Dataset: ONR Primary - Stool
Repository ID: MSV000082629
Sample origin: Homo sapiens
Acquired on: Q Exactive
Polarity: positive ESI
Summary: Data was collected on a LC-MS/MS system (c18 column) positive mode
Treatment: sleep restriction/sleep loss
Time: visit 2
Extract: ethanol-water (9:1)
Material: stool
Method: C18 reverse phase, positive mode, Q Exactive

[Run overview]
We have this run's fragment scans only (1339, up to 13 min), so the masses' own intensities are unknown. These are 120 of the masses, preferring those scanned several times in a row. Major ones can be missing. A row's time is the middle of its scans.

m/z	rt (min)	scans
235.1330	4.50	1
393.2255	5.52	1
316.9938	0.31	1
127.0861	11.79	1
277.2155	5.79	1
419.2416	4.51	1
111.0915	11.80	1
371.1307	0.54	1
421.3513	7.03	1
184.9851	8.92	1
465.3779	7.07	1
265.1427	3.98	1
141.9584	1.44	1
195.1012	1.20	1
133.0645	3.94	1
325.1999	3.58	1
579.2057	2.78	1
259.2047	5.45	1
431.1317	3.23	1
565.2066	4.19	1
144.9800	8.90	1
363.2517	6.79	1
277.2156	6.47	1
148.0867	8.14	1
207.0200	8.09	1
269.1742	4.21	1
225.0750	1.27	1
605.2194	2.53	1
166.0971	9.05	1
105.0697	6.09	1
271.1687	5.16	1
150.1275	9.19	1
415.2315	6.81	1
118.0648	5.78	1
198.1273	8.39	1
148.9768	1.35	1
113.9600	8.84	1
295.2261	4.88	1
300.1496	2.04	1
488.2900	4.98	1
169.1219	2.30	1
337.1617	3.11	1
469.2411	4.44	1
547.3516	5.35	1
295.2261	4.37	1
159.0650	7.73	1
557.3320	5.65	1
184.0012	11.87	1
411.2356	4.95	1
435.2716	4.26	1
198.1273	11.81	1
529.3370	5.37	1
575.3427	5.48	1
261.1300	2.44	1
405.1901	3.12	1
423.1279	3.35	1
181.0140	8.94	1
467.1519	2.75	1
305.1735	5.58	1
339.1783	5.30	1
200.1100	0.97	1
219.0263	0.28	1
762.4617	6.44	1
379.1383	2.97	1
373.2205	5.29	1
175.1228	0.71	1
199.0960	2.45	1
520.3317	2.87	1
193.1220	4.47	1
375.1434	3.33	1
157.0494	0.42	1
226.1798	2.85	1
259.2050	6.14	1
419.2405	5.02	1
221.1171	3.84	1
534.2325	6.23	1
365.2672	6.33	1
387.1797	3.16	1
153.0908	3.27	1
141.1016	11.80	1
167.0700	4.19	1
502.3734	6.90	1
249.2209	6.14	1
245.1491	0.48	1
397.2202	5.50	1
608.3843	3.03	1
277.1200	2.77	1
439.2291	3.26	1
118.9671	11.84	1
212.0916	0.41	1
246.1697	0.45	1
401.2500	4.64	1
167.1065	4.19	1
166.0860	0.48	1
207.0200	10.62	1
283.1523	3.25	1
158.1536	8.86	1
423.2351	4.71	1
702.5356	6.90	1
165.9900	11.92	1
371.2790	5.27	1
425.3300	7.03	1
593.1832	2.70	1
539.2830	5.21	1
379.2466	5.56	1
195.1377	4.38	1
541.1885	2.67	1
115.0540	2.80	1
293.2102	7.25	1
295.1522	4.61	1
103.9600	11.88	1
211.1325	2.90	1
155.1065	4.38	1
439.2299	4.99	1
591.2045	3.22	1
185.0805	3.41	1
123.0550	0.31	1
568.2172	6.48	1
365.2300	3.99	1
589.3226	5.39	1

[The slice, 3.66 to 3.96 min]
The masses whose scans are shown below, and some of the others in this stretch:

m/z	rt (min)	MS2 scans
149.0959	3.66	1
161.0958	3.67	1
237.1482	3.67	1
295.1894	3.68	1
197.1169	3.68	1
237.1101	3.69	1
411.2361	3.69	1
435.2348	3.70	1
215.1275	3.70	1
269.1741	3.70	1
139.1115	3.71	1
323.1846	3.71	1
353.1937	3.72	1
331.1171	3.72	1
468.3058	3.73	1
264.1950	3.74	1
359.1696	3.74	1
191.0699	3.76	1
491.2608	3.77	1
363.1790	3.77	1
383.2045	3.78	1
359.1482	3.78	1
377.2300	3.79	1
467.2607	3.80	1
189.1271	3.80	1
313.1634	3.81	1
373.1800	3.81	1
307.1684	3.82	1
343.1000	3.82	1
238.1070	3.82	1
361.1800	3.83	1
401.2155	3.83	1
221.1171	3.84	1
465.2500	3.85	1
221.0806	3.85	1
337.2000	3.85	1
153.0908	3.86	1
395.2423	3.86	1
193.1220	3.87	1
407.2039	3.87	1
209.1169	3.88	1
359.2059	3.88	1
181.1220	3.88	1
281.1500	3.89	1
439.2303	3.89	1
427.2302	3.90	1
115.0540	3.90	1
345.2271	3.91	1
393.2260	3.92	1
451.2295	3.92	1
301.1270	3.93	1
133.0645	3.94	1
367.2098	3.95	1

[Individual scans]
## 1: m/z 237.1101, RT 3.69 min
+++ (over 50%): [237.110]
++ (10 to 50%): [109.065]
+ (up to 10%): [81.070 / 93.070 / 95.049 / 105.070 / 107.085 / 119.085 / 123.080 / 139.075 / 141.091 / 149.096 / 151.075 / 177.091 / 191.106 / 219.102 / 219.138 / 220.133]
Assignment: Tentative composition C11H18NaO4+. This scan alone may not settle the call.
Assigned peaks: m/z 237.110 C11H18NaO4+ (precursor) | m/z 177.091 C11H13O2+ | m/z 151.075 C9H11O2+ | m/z 149.096 C10H13O+ | m/z 141.091 C8H13O2+ (C3H5NaO2 lost) | m/z 139.075 C8H11O2+ (C3H7NaO2 lost) | m/z 123.080 C8H11O+ | m/z 119.085 C9H11+ | m/z 109.065 C7H9O+ | m/z 107.085 C8H11+ | m/z 105.070 C8H9+ | m/z 95.049 C6H7O+ | m/z 93.070 C7H9+ | m/z 81.070 C6H9+

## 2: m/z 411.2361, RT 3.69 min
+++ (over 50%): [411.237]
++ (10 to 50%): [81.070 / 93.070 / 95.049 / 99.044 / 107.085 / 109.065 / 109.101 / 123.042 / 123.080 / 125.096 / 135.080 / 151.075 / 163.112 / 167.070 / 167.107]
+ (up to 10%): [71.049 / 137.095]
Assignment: Tentative composition C22H35O7+.
Assigned peaks: m/z 411.237 C22H35O7+ (precursor) | m/z 167.107 C10H15O2+ | m/z 167.070 C9H11O3+ | m/z 163.112 C11H15O+ | m/z 151.075 C9H11O2+ | m/z 137.095 C9H13O+ | m/z 135.080 C9H11O+ | m/z 125.096 C8H13O+ | m/z 123.080 C8H11O+ | m/z 109.101 C8H13+ | m/z 109.065 C7H9O+ | m/z 107.085 C8H11+ | m/z 99.044 C5H7O2+ | m/z 95.049 C6H7O+ | m/z 93.070 C7H9+ | m/z 81.070 C6H9+ | m/z 71.049 C4H7O+
Possible structures for C22H34O7 [M+H]+ (probability): Botcinin K, CCCCCC=CC(=O)OC1C(C)C2OC(=O)C(C)C(O)C2(C)OC1(C)C(C)=O (0.07) | CC(O)C(C)C1OC1CC1COC(CC(=O)CC(=O)C2=CCCCC2)C(O)C1O (0.04) | none of these (0.89)

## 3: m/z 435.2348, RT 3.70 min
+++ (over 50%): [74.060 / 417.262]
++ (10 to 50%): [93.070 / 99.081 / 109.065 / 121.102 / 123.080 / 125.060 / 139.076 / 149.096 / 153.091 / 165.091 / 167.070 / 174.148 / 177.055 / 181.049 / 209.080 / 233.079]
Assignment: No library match. No formula scored well. Small ions: 174.148 C9H20NO2+, 153.091 C9H13O2+, 149.096 C10H13O+, 139.076 C8H11O2+, 125.060 C7H9O2+, 121.102 C9H13+, 109.065 C7H9O+, 99.081 C6H11O+, 93.070 C7H9+, 74.060 C3H8NO+.

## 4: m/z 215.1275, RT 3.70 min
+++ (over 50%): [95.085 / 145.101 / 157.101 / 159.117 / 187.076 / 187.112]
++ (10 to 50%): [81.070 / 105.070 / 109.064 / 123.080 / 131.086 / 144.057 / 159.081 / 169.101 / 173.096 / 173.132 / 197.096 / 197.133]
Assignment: Composition C11H19O4+; not identified further. This scan alone may not settle the call.

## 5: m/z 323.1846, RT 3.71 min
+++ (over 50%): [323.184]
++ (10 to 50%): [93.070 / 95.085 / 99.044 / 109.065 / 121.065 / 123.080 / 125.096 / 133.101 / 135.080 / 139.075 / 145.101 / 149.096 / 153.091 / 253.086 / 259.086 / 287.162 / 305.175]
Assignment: Composition C18H27O5+; not identified further. This scan alone may not settle the call.
Assigned peaks: m/z 323.184 C18H27O5+ (precursor) | m/z 305.175 C18H25O4+ (H2O lost) | m/z 153.091 C9H13O2+ | m/z 149.096 C10H13O+ | m/z 145.101 C11H13+ | m/z 139.075 C8H11O2+ | m/z 135.080 C9H11O+ | m/z 133.101 C10H13+ | m/z 125.096 C8H13O+ | m/z 123.080 C8H11O+ | m/z 121.065 C8H9O+ | m/z 109.065 C7H9O+ | m/z 99.044 C5H7O2+ | m/z 95.085 C7H11+ | m/z 93.070 C7H9+

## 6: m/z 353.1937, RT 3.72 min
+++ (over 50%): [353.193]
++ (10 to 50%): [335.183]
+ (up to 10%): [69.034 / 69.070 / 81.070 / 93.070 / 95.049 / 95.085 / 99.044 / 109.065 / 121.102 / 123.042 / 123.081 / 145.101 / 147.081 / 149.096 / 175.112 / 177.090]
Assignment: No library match. No formula scored well. Precursor loses H2O to 335.183. Small ions: 149.096 C10H13O+, 145.101 C11H13+, 123.081 C8H11O+, 109.065 C7H9O+, 99.044 C5H7O2+, 95.085 C7H11+, 95.049 C6H7O+, 93.070 C7H9+, 81.070 C6H9+, 69.070 C5H9+, 69.034 C4H5O+.

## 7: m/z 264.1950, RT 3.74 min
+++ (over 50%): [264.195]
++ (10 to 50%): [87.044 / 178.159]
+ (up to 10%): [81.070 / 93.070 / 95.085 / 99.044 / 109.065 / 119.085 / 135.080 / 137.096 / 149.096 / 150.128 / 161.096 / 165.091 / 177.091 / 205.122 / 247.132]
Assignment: Tentative composition C16H26NO2+.
Assigned peaks: m/z 264.195 C16H26NO2+ (precursor) | m/z 205.122 C13H17O2+ (C3H9N lost) | m/z 178.159 C12H20N+ (C4H6O2 lost) | m/z 177.091 C11H13O2+ (C5H13N lost) | m/z 165.091 C10H13O2+ (C6H13N lost) | m/z 161.096 C11H13O+ | m/z 150.128 C10H16N+ | m/z 149.096 C10H13O+ | m/z 137.096 C9H13O+ | m/z 135.080 C9H11O+ | m/z 119.085 C9H11+ | m/z 109.065 C7H9O+ | m/z 99.044 C5H7O2+ | m/z 95.085 C7H11+ | m/z 93.070 C7H9+ | m/z 87.044 C4H7O2+ | m/z 81.070 C6H9+

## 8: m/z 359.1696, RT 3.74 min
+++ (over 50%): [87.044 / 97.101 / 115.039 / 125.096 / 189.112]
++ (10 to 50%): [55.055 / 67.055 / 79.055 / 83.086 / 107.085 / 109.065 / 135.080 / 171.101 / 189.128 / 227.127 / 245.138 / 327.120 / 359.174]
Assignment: Tentative composition C17H27O8+.
Assigned peaks: m/z 359.174 C17H27O8+ (precursor) | m/z 245.138 C12H21O5+ | m/z 227.127 C12H19O4+ | m/z 189.128 C13H17O+ | m/z 189.112 C9H17O4+ | m/z 171.101 C9H15O3+ | m/z 135.080 C9H11O+ | m/z 125.096 C8H13O+ | m/z 115.039 C5H7O3+ | m/z 109.065 C7H9O+ | m/z 107.085 C8H11+ | m/z 97.101 C7H13+ | m/z 87.044 C4H7O2+ | m/z 83.086 C6H11+ | m/z 79.055 C6H7+ | m/z 67.055 C5H7+ | m/z 55.055 C4H7+

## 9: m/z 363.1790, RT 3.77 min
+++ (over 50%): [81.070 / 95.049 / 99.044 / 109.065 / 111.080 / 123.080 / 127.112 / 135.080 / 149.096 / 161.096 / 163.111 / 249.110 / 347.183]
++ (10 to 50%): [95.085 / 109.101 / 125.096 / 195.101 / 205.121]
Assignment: Likely formula C20H26O6 ([M+H]+, ion C20H27O6+).
Assigned peaks: m/z 205.121 C13H17O2+ | m/z 195.101 C11H15O3+ | m/z 163.111 C11H15O+ | m/z 161.096 C11H13O+ | m/z 149.096 C10H13O+ | m/z 135.080 C9H11O+ | m/z 127.112 C8H15O+ | m/z 125.096 C8H13O+ | m/z 123.080 C8H11O+ | m/z 111.080 C7H11O+ | m/z 109.101 C8H13+ | m/z 109.065 C7H9O+ | m/z 99.044 C5H7O2+ | m/z 95.085 C7H11+ | m/z 95.049 C6H7O+ | m/z 81.070 C6H9+

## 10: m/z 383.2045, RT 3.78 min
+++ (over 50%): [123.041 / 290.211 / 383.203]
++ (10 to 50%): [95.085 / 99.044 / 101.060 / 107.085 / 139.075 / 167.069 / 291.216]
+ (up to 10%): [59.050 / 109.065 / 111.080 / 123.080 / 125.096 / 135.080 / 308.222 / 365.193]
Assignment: Tentative composition C18H32NaO7+. The call may need more than this one scan.
Assigned peaks: m/z 383.203 C18H32NaO7+ (precursor) | m/z 365.193 C18H30NaO6+ (H2O lost) | m/z 139.075 C8H11O2+ | m/z 135.080 C9H11O+ | m/z 125.096 C8H13O+ | m/z 123.080 C8H11O+ | m/z 123.041 C5H8NaO2+ | m/z 111.080 C7H11O+ | m/z 109.065 C7H9O+ | m/z 107.085 C8H11+ | m/z 101.060 C5H9O2+ | m/z 99.044 C5H7O2+ | m/z 95.085 C7H11+ | m/z 59.050 C3H7O+
Possible structures for C18H32O7 [M+Na]+ (probability): Tributyl citrate, CCCCOC(=O)CC(O)(CC(=O)OCCCC)C(=O)OCCCC (0.36) | none of these (0.64)

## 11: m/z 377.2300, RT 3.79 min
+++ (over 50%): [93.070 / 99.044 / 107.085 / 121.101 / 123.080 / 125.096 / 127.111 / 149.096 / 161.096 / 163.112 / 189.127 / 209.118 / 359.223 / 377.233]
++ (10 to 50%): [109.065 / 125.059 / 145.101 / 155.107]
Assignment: Tentative composition C22H33O5+.
Assigned peaks: m/z 377.233 C22H33O5+ (precursor) | m/z 359.223 C22H31O4+ (H2O lost) | m/z 209.118 C12H17O3+ | m/z 189.127 C13H17O+ | m/z 163.112 C11H15O+ | m/z 161.096 C11H13O+ | m/z 155.107 C9H15O2+ | m/z 149.096 C10H13O+ | m/z 145.101 C11H13+ | m/z 127.111 C8H15O+ | m/z 125.096 C8H13O+ | m/z 125.059 C7H9O2+ | m/z 123.080 C8H11O+ | m/z 121.101 C9H13+ | m/z 109.065 C7H9O+ | m/z 107.085 C8H11+ | m/z 99.044 C5H7O2+ | m/z 93.070 C7H9+

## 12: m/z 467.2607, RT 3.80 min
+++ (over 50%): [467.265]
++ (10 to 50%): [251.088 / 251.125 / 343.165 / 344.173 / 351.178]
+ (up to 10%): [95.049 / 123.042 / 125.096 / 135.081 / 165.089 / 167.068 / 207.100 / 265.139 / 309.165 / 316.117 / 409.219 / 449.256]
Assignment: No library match. No formula scored well. Small ions: 135.081 C9H11O+, 125.096 C8H13O+, 95.049 C6H7O+.

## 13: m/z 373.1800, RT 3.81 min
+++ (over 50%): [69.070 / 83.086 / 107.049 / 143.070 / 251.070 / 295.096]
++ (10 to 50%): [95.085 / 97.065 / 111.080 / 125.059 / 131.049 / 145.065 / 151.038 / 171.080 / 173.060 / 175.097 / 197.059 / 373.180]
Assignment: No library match. No formula scored well. Small ions: 143.070 C7H11O3+, 125.059 C7H9O2+, 111.080 C7H11O+, 107.049 C7H7O+, 97.065 C6H9O+, 95.085 C7H11+, 83.086 C6H11+, 69.070 C5H9+.

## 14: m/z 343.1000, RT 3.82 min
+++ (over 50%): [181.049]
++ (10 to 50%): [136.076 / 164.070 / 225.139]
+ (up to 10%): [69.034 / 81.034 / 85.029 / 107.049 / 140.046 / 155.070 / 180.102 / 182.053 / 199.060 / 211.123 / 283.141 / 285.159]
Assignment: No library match. No formula scored well. Small ions: 155.070 C8H11O3+, 136.076 C8H10NO+. Possible markers: 136.076 (tyrosine immonium).

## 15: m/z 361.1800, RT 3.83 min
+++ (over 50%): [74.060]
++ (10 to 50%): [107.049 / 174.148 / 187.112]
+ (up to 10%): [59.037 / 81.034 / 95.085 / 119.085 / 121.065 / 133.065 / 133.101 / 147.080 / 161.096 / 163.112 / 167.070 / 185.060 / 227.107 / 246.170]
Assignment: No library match. No formula scored well. Small ions: 174.148 C9H20NO2+, 167.070 C9H11O3+, 121.065 C8H9O+, 119.085 C9H11+, 107.049 C7H7O+, 74.060 C3H8NO+.

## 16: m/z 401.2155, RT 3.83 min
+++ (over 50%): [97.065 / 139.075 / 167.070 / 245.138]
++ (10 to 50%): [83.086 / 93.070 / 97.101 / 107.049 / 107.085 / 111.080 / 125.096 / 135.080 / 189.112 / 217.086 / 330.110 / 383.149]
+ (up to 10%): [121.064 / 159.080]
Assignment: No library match. Ranked ion formulas (unconfirmed): C20H33O8+ 0.43. Small ions: 167.070 C9H11O3+, 135.080 C9H11O+, 125.096 C8H13O+, 121.064 C8H9O+, 111.080 C7H11O+, 107.085 C8H11+, 107.049 C7H7O+, 97.101 C7H13+, 97.065 C6H9O+, 93.070 C7H9+, 83.086 C6H11+.

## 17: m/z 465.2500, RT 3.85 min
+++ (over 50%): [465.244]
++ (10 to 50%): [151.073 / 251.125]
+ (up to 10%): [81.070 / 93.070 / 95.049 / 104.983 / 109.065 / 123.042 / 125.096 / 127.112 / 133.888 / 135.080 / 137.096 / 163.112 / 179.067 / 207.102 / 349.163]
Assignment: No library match. No formula scored well. Small ions: 163.112 C11H15O+, 137.096 C9H13O+, 127.112 C8H15O+, 125.096 C8H13O+, 109.065 C7H9O+, 95.049 C6H7O+, 93.070 C7H9+, 81.070 C6H9+.

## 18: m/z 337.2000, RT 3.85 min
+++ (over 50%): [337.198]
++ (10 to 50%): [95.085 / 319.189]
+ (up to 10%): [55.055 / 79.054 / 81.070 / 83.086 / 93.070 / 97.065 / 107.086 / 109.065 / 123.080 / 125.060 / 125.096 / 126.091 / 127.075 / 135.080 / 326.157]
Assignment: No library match. No formula scored well. Precursor loses H2O to 319.189. Small ions: 135.080 C9H11O+, 127.075 C7H11O2+, 126.091 C7H12NO+, 125.096 C8H13O+, 125.060 C7H9O2+, 123.080 C8H11O+, 109.065 C7H9O+, 107.086 C8H11+, 97.065 C6H9O+, 95.085 C7H11+, 93.070 C7H9+, 83.086 C6H11+, 81.070 C6H9+, 79.054 C6H7+, 55.055 C4H7+.

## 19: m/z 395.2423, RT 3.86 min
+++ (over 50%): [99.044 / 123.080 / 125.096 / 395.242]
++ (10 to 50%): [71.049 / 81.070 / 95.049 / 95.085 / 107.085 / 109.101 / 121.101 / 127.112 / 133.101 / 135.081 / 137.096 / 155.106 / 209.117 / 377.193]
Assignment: Tentative composition C22H35O6+.
Assigned peaks: m/z 395.242 C22H35O6+ (precursor) | m/z 209.117 C12H17O3+ | m/z 155.106 C9H15O2+ | m/z 137.096 C9H13O+ | m/z 135.081 C9H11O+ | m/z 133.101 C10H13+ | m/z 127.112 C8H15O+ | m/z 125.096 C8H13O+ | m/z 123.080 C8H11O+ | m/z 121.101 C9H13+ | m/z 109.101 C8H13+ | m/z 107.085 C8H11+ | m/z 99.044 C5H7O2+ | m/z 95.085 C7H11+ | m/z 95.049 C6H7O+ | m/z 81.070 C6H9+ | m/z 71.049 C4H7O+

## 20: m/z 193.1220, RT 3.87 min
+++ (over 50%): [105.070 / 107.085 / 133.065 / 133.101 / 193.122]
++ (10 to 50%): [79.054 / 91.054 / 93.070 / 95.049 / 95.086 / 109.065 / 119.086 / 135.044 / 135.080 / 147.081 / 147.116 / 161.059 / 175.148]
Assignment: Likely Jasmonic acid, CCC=CCC1C(=O)CCC1CC(=O)O or a close isomer (C12H18O3, [M+H-H2O]+).
Assigned peaks: m/z 193.122 C12H17O2+ (precursor) | m/z 147.116 C11H15+ (CH2O2 lost) | m/z 147.081 C10H11O+ (C2H6O lost) | m/z 135.080 C9H11O+ (C3H6O lost) | m/z 135.044 C8H7O2+ (C4H10 lost) | m/z 133.101 C10H13+ (C2H4O2 lost) | m/z 133.065 C9H9O+ (C3H8O lost) | m/z 119.086 C9H11+ (C3H6O2 lost) | m/z 109.065 C7H9O+ (C5H8O lost) | m/z 107.085 C8H11+ (C4H6O2 lost) | m/z 105.070 C8H9+ (C4H8O2 lost) | m/z 95.086 C7H11+ (C5H6O2 lost) | m/z 95.049 C6H7O+ (C6H10O lost) | m/z 93.070 C7H9+ | m/z 91.054 C7H7+ | m/z 79.054 C6H7+
Possible structures for C12H18O3 [M+H-H2O]+ (probability): Jasmonic acid, CCC=CCC1C(=O)CCC1CC(=O)O (0.32) | none of these (0.68)

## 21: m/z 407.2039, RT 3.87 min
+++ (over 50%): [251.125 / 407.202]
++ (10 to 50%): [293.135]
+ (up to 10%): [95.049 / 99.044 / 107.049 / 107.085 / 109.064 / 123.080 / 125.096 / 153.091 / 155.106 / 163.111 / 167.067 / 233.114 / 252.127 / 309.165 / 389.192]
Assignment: Tentative composition C20H32NaO7+.
Assigned peaks: m/z 407.202 C20H32NaO7+ (precursor) | m/z 389.192 C20H30NaO6+ (H2O lost) | m/z 293.135 C14H22NaO5+ | m/z 251.125 C12H20NaO4+ | m/z 233.114 C12H18NaO3+ | m/z 167.067 C7H12NaO3+ | m/z 163.111 C11H15O+ | m/z 125.096 C8H13O+ | m/z 123.080 C8H11O+ | m/z 107.085 C8H11+ | m/z 107.049 C7H7O+ | m/z 99.044 C5H7O2+

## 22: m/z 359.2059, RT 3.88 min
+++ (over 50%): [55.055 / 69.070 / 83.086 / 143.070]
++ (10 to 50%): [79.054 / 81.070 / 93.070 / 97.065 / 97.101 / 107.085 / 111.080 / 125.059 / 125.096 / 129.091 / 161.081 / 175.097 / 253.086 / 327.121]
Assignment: Likely formula C18H30O7 ([M+H]+, ion C18H31O7+).
Assigned peaks: m/z 175.097 C8H15O4+ | m/z 161.081 C7H13O4+ | m/z 143.070 C7H11O3+ | m/z 129.091 C7H13O2+ | m/z 125.096 C8H13O+ | m/z 125.059 C7H9O2+ | m/z 111.080 C7H11O+ | m/z 107.085 C8H11+ | m/z 97.101 C7H13+ | m/z 97.065 C6H9O+ | m/z 93.070 C7H9+ | m/z 83.086 C6H11+ | m/z 81.070 C6H9+ | m/z 79.054 C6H7+ | m/z 69.070 C5H9+ | m/z 55.055 C4H7+
Possible structures for C18H30O7 [M+H]+ (probability): 9-[(8-carboxyoctanoyl)oxy]-9-oxononanoic acid, O=C(O)CCCCCCCC(=O)OC(=O)CCCCCCCC(=O)O (0.13) | none of these (0.87)

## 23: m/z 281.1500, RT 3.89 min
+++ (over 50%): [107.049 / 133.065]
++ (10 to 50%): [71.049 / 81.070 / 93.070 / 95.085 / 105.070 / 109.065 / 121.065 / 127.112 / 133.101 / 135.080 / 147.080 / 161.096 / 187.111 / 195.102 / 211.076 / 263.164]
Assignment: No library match. No formula scored well. Small ions: 135.080 C9H11O+, 133.101 C10H13+, 127.112 C8H15O+, 121.065 C8H9O+, 109.065 C7H9O+, 107.049 C7H7O+, 105.070 C8H9+, 95.085 C7H11+, 93.070 C7H9+, 81.070 C6H9+, 71.049 C4H7O+.

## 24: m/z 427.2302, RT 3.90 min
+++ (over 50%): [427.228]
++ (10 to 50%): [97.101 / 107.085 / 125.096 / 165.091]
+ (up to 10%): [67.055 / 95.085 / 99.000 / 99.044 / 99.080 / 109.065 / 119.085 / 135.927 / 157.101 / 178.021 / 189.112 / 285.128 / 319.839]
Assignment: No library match. No formula scored well. Small ions: 157.101 C12H13+, 125.096 C8H13O+, 119.085 C9H11+, 109.065 C7H9O+, 107.085 C8H11+, 99.080 C6H11O+, 99.044 C5H7O2+, 97.101 C7H13+, 95.085 C7H11+.

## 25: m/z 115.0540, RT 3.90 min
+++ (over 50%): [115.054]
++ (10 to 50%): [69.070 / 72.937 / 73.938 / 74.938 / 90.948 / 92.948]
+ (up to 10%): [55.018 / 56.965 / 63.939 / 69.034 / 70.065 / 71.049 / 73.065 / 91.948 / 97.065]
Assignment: Composition C9H7+; not identified further. Another ion of the same compound would help confirm this. Some main peaks are unassigned, so the spectrum may be mixed.

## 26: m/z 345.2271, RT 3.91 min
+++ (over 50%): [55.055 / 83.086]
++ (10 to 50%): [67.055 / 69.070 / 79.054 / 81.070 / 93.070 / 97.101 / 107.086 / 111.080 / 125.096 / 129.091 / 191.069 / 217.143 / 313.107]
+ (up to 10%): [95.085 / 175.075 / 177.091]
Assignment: Tentative composition C18H33O6+.
Assigned peaks: m/z 217.143 C11H21O4+ | m/z 177.091 C11H13O2+ | m/z 175.075 C11H11O2+ | m/z 129.091 C7H13O2+ | m/z 125.096 C8H13O+ | m/z 111.080 C7H11O+ | m/z 107.086 C8H11+ | m/z 97.101 C7H13+ | m/z 95.085 C7H11+ | m/z 93.070 C7H9+ | m/z 83.086 C6H11+ | m/z 81.070 C6H9+ | m/z 79.054 C6H7+ | m/z 69.070 C5H9+ | m/z 67.055 C5H7+ | m/z 55.055 C4H7+

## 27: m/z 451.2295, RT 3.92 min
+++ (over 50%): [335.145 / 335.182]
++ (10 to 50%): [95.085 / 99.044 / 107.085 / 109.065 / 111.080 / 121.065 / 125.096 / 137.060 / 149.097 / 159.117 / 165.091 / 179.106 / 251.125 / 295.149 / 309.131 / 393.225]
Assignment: Tentative composition C22H36NaO8+.
Assigned peaks: m/z 393.225 C20H34NaO6+ (C2H2O2 lost) | m/z 335.182 C17H28NaO5+ | m/z 309.131 C14H22NaO6+ | m/z 251.125 C12H20NaO4+ | m/z 179.106 C11H15O2+ | m/z 165.091 C10H13O2+ | m/z 159.117 C12H15+ | m/z 149.097 C10H13O+ | m/z 137.060 C8H9O2+ | m/z 125.096 C8H13O+ | m/z 121.065 C8H9O+ | m/z 111.080 C7H11O+ | m/z 109.065 C7H9O+ | m/z 107.085 C8H11+ | m/z 99.044 C5H7O2+ | m/z 95.085 C7H11+

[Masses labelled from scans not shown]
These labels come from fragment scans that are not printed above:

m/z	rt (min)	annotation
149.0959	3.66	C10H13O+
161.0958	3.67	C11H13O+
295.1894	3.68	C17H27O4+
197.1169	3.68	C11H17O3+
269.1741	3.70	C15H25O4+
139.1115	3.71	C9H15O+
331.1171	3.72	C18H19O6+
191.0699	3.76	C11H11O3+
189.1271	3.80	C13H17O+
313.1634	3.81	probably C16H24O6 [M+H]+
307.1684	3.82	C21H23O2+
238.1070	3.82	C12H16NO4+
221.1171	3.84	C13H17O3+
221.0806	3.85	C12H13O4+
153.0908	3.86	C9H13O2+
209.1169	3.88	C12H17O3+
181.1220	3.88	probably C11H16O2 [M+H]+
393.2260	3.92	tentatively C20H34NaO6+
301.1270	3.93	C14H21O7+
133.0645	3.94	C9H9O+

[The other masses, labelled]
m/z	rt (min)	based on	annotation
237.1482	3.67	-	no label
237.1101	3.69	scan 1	tentatively C11H18NaO4+
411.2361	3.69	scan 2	tentatively C22H35O7+
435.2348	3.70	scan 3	no label
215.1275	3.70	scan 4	probably C11H19O4+
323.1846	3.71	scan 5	probably C18H27O5+
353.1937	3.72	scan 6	no label
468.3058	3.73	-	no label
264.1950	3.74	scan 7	tentatively C16H26NO2+
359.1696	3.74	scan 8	tentatively C17H27O8+
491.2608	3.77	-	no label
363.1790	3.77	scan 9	probably C20H26O6 [M+H]+
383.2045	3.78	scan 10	tentatively C18H32NaO7+
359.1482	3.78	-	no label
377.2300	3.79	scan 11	tentatively C22H33O5+
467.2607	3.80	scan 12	no label
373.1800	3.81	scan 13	no label
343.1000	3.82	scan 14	no label
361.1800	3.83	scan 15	no label
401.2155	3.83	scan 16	no label
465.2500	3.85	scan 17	no label
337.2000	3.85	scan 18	no label
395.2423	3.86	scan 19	tentatively C22H35O6+
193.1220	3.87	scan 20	likely Jasmonic acid or an isomer, C12H18O3 [M+H-H2O]+
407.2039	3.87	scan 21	tentatively C20H32NaO7+
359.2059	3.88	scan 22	probably C18H30O7 [M+H]+
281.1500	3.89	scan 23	no label
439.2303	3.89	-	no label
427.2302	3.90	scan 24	no label
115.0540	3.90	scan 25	probably C9H7+ (the spectrum may be mixed)
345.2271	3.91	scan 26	tentatively C18H33O6+
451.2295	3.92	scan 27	tentatively C22H36NaO8+
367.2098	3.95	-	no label